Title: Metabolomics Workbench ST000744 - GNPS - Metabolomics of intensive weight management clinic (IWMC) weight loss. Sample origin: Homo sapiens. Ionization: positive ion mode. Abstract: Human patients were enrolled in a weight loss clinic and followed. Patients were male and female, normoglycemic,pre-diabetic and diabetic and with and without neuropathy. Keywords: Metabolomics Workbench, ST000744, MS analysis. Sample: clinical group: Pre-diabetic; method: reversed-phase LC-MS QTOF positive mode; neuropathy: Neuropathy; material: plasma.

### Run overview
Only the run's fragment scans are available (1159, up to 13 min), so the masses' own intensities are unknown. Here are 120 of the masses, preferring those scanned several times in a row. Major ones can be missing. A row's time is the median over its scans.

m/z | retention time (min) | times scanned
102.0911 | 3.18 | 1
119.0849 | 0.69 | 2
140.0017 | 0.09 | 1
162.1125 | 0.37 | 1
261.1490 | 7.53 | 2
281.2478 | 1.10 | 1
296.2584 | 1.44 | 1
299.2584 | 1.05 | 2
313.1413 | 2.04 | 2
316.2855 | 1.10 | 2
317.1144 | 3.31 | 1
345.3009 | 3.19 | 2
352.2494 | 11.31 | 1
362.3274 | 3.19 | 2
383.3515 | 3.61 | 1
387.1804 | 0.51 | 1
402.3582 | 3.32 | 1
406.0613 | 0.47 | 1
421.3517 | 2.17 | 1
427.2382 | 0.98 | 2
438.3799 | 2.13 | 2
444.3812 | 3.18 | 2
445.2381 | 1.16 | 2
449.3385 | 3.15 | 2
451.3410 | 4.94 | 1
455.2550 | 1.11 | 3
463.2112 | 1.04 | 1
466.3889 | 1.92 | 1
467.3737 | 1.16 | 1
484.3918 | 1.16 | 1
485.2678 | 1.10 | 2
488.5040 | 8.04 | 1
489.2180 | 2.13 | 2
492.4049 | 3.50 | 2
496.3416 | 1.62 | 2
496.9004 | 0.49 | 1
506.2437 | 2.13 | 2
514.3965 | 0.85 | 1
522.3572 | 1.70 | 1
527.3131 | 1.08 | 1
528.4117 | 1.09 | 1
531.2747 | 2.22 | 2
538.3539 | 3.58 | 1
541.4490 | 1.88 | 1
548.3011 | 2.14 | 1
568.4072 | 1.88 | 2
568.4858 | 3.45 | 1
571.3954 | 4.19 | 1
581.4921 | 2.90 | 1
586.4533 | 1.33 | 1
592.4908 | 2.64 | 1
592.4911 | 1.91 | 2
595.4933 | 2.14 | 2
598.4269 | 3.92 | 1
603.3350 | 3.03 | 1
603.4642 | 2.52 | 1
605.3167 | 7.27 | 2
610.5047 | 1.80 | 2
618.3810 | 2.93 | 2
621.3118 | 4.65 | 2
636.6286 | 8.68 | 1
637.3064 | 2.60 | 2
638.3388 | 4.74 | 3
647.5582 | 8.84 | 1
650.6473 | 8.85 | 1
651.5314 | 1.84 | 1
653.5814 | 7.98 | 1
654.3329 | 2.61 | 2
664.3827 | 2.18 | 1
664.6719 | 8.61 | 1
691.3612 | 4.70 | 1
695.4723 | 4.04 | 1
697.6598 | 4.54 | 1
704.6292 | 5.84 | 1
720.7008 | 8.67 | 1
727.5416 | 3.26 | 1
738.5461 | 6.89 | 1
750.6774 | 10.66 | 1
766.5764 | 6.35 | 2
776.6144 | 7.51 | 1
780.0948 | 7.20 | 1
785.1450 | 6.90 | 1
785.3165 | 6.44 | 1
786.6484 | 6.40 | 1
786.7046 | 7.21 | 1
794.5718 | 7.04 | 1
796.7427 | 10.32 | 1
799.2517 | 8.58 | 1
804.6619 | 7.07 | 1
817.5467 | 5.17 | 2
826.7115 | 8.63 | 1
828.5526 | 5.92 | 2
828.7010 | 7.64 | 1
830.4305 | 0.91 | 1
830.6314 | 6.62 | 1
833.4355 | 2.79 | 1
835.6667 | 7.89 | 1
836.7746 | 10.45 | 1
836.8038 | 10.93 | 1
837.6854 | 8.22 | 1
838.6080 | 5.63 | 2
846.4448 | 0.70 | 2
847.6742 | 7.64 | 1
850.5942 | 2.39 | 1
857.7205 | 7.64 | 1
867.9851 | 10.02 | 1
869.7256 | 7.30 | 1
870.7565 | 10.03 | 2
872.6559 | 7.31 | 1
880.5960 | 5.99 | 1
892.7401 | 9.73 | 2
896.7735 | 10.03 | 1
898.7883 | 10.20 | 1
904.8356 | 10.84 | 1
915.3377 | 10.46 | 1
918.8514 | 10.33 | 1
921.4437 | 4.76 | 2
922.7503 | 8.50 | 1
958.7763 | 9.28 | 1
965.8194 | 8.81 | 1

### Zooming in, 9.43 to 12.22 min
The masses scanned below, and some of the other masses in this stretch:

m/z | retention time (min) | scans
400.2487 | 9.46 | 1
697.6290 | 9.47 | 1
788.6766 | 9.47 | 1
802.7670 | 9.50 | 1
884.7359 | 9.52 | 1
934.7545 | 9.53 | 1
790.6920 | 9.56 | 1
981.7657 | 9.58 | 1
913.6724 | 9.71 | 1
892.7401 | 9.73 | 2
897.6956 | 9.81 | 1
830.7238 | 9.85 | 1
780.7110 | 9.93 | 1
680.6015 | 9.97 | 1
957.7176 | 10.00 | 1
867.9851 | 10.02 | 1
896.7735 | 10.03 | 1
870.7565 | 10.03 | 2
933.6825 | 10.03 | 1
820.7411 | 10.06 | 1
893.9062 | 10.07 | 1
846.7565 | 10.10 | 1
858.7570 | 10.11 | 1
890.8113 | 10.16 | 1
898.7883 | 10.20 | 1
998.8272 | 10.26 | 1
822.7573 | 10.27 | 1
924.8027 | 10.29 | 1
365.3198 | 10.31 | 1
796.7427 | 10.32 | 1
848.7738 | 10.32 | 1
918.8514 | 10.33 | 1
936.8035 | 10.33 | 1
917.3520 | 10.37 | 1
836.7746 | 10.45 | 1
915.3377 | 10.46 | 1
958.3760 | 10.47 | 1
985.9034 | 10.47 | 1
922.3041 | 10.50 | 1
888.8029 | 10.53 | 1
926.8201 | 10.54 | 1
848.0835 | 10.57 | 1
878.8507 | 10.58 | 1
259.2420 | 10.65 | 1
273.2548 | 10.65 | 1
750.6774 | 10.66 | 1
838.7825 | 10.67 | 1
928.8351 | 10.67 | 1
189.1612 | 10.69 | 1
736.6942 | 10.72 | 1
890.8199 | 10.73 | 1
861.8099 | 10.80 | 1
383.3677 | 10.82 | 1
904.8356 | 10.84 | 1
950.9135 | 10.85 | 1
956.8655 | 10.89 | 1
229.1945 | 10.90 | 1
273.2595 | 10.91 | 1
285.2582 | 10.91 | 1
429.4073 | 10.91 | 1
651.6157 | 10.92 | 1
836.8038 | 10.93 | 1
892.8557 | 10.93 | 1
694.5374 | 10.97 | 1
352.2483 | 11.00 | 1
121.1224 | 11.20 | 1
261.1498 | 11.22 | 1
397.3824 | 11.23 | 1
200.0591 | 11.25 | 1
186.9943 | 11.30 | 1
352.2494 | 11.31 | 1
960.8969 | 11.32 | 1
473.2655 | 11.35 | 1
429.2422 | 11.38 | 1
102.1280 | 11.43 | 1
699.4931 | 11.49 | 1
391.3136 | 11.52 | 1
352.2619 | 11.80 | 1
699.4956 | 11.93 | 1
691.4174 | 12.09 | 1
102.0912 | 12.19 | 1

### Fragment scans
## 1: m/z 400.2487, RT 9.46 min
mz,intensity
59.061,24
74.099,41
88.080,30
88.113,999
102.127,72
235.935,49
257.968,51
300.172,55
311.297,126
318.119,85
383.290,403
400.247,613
Small ions: 102.127 C6H16N+, 88.113 C5H14N+.

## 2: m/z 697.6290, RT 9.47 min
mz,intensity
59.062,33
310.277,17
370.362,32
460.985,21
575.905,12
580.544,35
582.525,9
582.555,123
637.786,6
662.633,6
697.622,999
Reads as inorganic or metal-containing ion. Confidence 0.65.

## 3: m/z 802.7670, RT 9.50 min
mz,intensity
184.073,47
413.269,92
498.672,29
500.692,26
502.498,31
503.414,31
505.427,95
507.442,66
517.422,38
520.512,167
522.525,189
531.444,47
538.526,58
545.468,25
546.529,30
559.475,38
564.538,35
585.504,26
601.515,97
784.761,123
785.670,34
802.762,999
Best ion formula, uncertain: C52H100NO4+. This scan alone may not settle the call.

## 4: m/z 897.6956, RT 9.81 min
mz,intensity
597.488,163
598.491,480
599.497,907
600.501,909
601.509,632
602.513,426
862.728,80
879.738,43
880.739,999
The ion is C57H94NaO6+. Another ion of the same compound would help confirm this.

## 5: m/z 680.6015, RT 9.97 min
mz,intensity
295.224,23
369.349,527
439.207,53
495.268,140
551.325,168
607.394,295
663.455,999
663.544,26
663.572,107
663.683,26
The ion is C45H78NO3+. This scan alone may not settle the call. Much of the strong signal is not assigned to this ion.

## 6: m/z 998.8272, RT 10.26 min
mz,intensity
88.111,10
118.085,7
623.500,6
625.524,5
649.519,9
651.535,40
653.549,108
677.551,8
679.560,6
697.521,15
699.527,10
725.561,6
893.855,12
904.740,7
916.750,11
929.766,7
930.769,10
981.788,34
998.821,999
Small ions: 118.085 C5H12NO2+, 88.111 C5H14N+.

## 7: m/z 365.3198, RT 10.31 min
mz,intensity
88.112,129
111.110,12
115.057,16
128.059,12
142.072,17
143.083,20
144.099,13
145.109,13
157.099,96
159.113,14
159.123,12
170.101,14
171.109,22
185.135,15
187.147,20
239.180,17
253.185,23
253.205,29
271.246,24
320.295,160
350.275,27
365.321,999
Losses from the precursor: CH3NO to 320.295. Small ions: 88.112 C5H14N+.

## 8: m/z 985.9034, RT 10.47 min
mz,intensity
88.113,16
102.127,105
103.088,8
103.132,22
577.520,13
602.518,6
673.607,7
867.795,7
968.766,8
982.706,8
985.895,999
Best ion formula, uncertain: C63H118NO6+. The selected precursor is its M+1 isotope peak. Confidence 0.78.

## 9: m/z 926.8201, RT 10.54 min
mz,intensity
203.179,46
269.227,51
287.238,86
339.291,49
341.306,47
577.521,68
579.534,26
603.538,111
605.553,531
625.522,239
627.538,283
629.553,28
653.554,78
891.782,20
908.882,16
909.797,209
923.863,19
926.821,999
The ion is C59H108NO6+.

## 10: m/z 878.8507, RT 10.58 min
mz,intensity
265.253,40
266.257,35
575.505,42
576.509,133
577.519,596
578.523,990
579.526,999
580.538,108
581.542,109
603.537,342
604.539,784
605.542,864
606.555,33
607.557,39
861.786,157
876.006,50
Best ion formula, uncertain: C56H112NO5+.

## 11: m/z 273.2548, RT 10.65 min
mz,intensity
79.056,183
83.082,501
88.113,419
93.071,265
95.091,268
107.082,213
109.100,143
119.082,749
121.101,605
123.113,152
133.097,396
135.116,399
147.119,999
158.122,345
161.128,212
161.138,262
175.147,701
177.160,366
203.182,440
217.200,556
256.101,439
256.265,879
Small ions: 133.097 C5H13N2O2+, 88.113 C5H14N+.

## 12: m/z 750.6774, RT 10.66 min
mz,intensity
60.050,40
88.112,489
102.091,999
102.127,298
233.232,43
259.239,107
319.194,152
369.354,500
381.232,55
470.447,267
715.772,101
Small ions: 102.127 C6H16N+, 88.112 C5H14N+.

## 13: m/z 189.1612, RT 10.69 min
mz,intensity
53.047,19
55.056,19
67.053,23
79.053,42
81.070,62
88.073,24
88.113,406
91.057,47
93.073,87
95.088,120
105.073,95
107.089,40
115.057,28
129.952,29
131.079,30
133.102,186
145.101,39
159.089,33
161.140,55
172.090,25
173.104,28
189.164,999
Small ions: 88.113 C5H14N+, 81.070 C6H9+, 79.053 C6H7+.

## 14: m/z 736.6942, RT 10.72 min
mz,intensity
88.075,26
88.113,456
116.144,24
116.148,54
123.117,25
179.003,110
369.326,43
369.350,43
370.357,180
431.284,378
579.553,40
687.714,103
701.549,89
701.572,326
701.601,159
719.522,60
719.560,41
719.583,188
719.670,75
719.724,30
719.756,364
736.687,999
Small ions: 123.117 C9H15+, 116.144 C7H18N+, 88.113 C5H14N+, 88.075 C4H10NO+.

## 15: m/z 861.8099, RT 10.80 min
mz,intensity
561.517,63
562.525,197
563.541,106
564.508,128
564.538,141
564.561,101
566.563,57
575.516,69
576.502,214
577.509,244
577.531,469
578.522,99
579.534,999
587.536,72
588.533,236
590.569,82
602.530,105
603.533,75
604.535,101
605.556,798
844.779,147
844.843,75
Best ion formula, uncertain: C55H106NO5+. The selected precursor is its M+1 isotope peak.

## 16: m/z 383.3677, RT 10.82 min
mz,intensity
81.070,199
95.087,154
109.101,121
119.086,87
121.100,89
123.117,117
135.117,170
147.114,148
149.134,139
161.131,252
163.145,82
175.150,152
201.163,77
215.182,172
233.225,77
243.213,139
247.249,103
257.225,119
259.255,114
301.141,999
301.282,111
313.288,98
Small ions: 135.117 C10H15+, 123.117 C9H15+, 119.086 C9H11+, 109.101 C8H13+, 81.070 C6H9+.

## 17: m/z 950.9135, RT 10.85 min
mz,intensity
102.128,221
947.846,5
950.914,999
Best ion formula, uncertain: C60H120NO6+. This scan alone may not settle the call. Confidence 0.76.

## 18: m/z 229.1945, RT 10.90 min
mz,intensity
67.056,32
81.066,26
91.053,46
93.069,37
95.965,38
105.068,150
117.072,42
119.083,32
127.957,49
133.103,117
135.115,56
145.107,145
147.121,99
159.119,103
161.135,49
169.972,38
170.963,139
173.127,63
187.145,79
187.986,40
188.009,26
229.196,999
Best ion formula, uncertain: C17H25+. This scan alone may not settle the call.

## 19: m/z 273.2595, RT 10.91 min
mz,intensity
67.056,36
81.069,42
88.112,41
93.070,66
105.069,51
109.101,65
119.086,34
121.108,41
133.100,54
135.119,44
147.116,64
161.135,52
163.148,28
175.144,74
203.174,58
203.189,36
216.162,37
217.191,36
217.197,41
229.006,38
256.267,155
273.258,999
Best ion formula, uncertain: C20H33+.

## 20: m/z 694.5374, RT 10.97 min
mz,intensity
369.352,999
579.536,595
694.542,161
Probably PA 34:0, C37H73O8P, as [M+NH4]+. Another ion of the same compound would help confirm this. Confidence 0.74.
Peak assignments: m/z 694.542 C37H77NO8P+ precursor; m/z 369.352 C27H45+

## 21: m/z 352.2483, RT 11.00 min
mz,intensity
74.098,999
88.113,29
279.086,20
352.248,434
The ion is C20H34NO4+. This scan alone may not settle the call.

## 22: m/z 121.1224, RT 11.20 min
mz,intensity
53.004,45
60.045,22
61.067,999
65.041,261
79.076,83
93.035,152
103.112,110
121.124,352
Best ion formula, uncertain: C6H17O2+. Much of the strong signal is not assigned to this ion.

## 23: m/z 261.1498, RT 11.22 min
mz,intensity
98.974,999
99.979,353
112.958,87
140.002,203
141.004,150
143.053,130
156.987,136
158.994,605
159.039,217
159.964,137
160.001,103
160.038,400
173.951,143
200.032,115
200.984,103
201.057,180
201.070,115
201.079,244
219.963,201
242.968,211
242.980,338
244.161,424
Best ion formula, uncertain: C16H21O3+. Another ion of the same compound would help confirm this.

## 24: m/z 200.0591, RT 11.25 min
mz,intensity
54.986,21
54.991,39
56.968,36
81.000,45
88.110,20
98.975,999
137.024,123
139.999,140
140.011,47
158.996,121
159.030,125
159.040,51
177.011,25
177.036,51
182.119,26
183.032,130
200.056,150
Probably not a sample metabolite as such: calcium adduct ion, CaC7H14NO3+. Confidence 0.58.

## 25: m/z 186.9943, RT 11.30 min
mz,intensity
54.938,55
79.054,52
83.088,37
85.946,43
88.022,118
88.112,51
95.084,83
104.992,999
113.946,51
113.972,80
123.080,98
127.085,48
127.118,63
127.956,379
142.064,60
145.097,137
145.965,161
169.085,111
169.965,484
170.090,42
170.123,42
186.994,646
No confident match or formula.

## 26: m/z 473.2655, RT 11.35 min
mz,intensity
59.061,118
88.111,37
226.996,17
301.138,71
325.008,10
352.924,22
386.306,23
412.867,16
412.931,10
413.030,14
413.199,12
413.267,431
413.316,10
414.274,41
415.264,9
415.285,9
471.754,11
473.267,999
Small ions: 88.111 C5H14N+. Candidate ion formulas, none certain: C26H37N2O6+ 0.13.

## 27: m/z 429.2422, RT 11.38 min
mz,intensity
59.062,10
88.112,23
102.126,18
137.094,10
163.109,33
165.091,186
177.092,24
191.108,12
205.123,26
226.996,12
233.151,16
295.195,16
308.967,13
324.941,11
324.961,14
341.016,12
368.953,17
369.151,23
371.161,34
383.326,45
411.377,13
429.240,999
Small ions: 88.112 C5H14N+.

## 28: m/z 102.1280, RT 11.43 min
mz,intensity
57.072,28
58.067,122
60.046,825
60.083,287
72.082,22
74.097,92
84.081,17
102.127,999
C6H16N+; most likely C6H15N as [M+H]+. No structure assigned. Much of the strong signal is not assigned to this ion.

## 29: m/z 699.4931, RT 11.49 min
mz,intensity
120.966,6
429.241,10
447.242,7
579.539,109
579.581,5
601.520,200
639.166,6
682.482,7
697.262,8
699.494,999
Best ion formula, uncertain: C37H73NaO8P+. This scan alone may not settle the call.

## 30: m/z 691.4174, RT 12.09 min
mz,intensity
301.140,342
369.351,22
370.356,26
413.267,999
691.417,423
Best ion formula, uncertain: C40H60NaO8+. Confidence 0.68.
Peak assignments: m/z 691.417 C40H60NaO8+ precursor; m/z 301.140 C16H22NaO4+

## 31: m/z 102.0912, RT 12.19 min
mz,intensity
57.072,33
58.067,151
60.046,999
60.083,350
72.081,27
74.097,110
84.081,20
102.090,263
Best ion formula, uncertain: C5H12NO+. Much of the strong signal is not assigned to this ion.

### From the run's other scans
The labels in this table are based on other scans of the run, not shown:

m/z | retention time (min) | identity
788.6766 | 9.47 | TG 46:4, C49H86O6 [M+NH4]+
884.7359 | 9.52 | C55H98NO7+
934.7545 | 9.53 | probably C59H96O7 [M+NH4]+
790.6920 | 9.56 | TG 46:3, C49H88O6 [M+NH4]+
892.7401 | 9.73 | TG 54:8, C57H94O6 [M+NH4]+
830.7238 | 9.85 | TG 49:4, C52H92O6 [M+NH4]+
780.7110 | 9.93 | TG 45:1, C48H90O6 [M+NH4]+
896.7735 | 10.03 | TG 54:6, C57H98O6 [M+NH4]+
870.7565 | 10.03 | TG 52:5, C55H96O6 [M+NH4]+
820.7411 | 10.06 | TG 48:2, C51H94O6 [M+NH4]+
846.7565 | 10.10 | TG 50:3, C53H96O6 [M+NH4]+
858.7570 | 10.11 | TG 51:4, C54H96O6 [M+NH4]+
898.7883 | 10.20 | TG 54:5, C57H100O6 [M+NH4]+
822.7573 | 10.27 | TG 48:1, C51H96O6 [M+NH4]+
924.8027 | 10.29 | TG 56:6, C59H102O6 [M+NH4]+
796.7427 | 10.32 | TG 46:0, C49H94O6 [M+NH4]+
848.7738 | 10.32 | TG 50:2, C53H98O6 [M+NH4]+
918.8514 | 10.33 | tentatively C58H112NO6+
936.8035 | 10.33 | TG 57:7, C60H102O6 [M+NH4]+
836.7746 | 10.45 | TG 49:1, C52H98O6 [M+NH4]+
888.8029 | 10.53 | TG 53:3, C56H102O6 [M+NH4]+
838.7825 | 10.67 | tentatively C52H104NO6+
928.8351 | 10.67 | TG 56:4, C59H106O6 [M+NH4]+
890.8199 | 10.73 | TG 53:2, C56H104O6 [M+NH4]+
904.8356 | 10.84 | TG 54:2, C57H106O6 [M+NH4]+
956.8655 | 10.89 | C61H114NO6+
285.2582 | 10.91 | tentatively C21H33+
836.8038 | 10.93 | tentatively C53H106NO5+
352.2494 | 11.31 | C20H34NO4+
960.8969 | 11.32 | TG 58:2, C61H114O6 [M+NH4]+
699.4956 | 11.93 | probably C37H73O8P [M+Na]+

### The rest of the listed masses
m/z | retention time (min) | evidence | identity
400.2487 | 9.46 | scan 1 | unknown
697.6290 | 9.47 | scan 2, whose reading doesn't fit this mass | unknown
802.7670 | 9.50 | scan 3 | tentatively C52H100NO4+
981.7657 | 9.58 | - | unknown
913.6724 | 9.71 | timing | probably [M+K]+ of the molecule that gives 892.7401 (TG 54:8)
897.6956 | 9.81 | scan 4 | probably C57H94NaO6+
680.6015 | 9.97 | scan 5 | probably C45H78NO3+ (the spectrum may be mixed)
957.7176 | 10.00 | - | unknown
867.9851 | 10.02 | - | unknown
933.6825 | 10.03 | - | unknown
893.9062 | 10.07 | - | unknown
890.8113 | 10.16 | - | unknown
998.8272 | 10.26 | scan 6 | unknown
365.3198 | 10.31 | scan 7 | unknown
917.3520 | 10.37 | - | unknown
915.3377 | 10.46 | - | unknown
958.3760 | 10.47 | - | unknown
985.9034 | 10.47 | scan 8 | perhaps an isotope peak of C63H118NO6+
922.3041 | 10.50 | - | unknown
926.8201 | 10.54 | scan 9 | probably C59H108NO6+
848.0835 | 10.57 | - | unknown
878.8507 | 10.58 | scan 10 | tentatively C56H112NO5+
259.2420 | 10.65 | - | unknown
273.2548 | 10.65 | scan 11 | unknown
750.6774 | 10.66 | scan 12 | unknown
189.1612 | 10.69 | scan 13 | unknown
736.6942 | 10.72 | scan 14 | unknown
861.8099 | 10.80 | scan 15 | perhaps an isotope peak of C55H106NO5+
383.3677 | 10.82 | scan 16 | unknown
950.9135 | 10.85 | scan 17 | tentatively C60H120NO6+
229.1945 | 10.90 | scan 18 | tentatively C17H25+
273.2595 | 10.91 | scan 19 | tentatively C20H33+
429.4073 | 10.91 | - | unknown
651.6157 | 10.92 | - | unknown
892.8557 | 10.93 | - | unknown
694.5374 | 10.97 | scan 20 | likely PA 34:0, C37H73O8P [M+NH4]+
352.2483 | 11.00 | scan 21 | probably C20H34NO4+
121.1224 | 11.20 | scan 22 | tentatively C6H17O2+ (the spectrum may be mixed)
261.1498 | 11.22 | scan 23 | tentatively C16H21O3+
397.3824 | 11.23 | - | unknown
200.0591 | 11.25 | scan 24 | probably a calcium adduct ion
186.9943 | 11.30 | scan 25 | unknown
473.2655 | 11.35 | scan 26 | unknown
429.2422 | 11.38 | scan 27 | unknown
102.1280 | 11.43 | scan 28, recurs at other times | probably C6H15N [M+H]+ (the spectrum may be mixed) (perhaps background, or a peak's tail)
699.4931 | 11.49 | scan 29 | tentatively C37H73NaO8P+
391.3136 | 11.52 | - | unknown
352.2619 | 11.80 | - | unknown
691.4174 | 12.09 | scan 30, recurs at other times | tentatively C40H60NaO8+ (perhaps background, or a peak's tail)
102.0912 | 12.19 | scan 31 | tentatively C5H12NO+ (the spectrum may be mixed)

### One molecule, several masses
- At 9.73 min, 2 masses probably come from one molecule, TG 54:8 (C57H94O6): 892.7401 [M+NH4]+ and 913.6724 [M+K]+.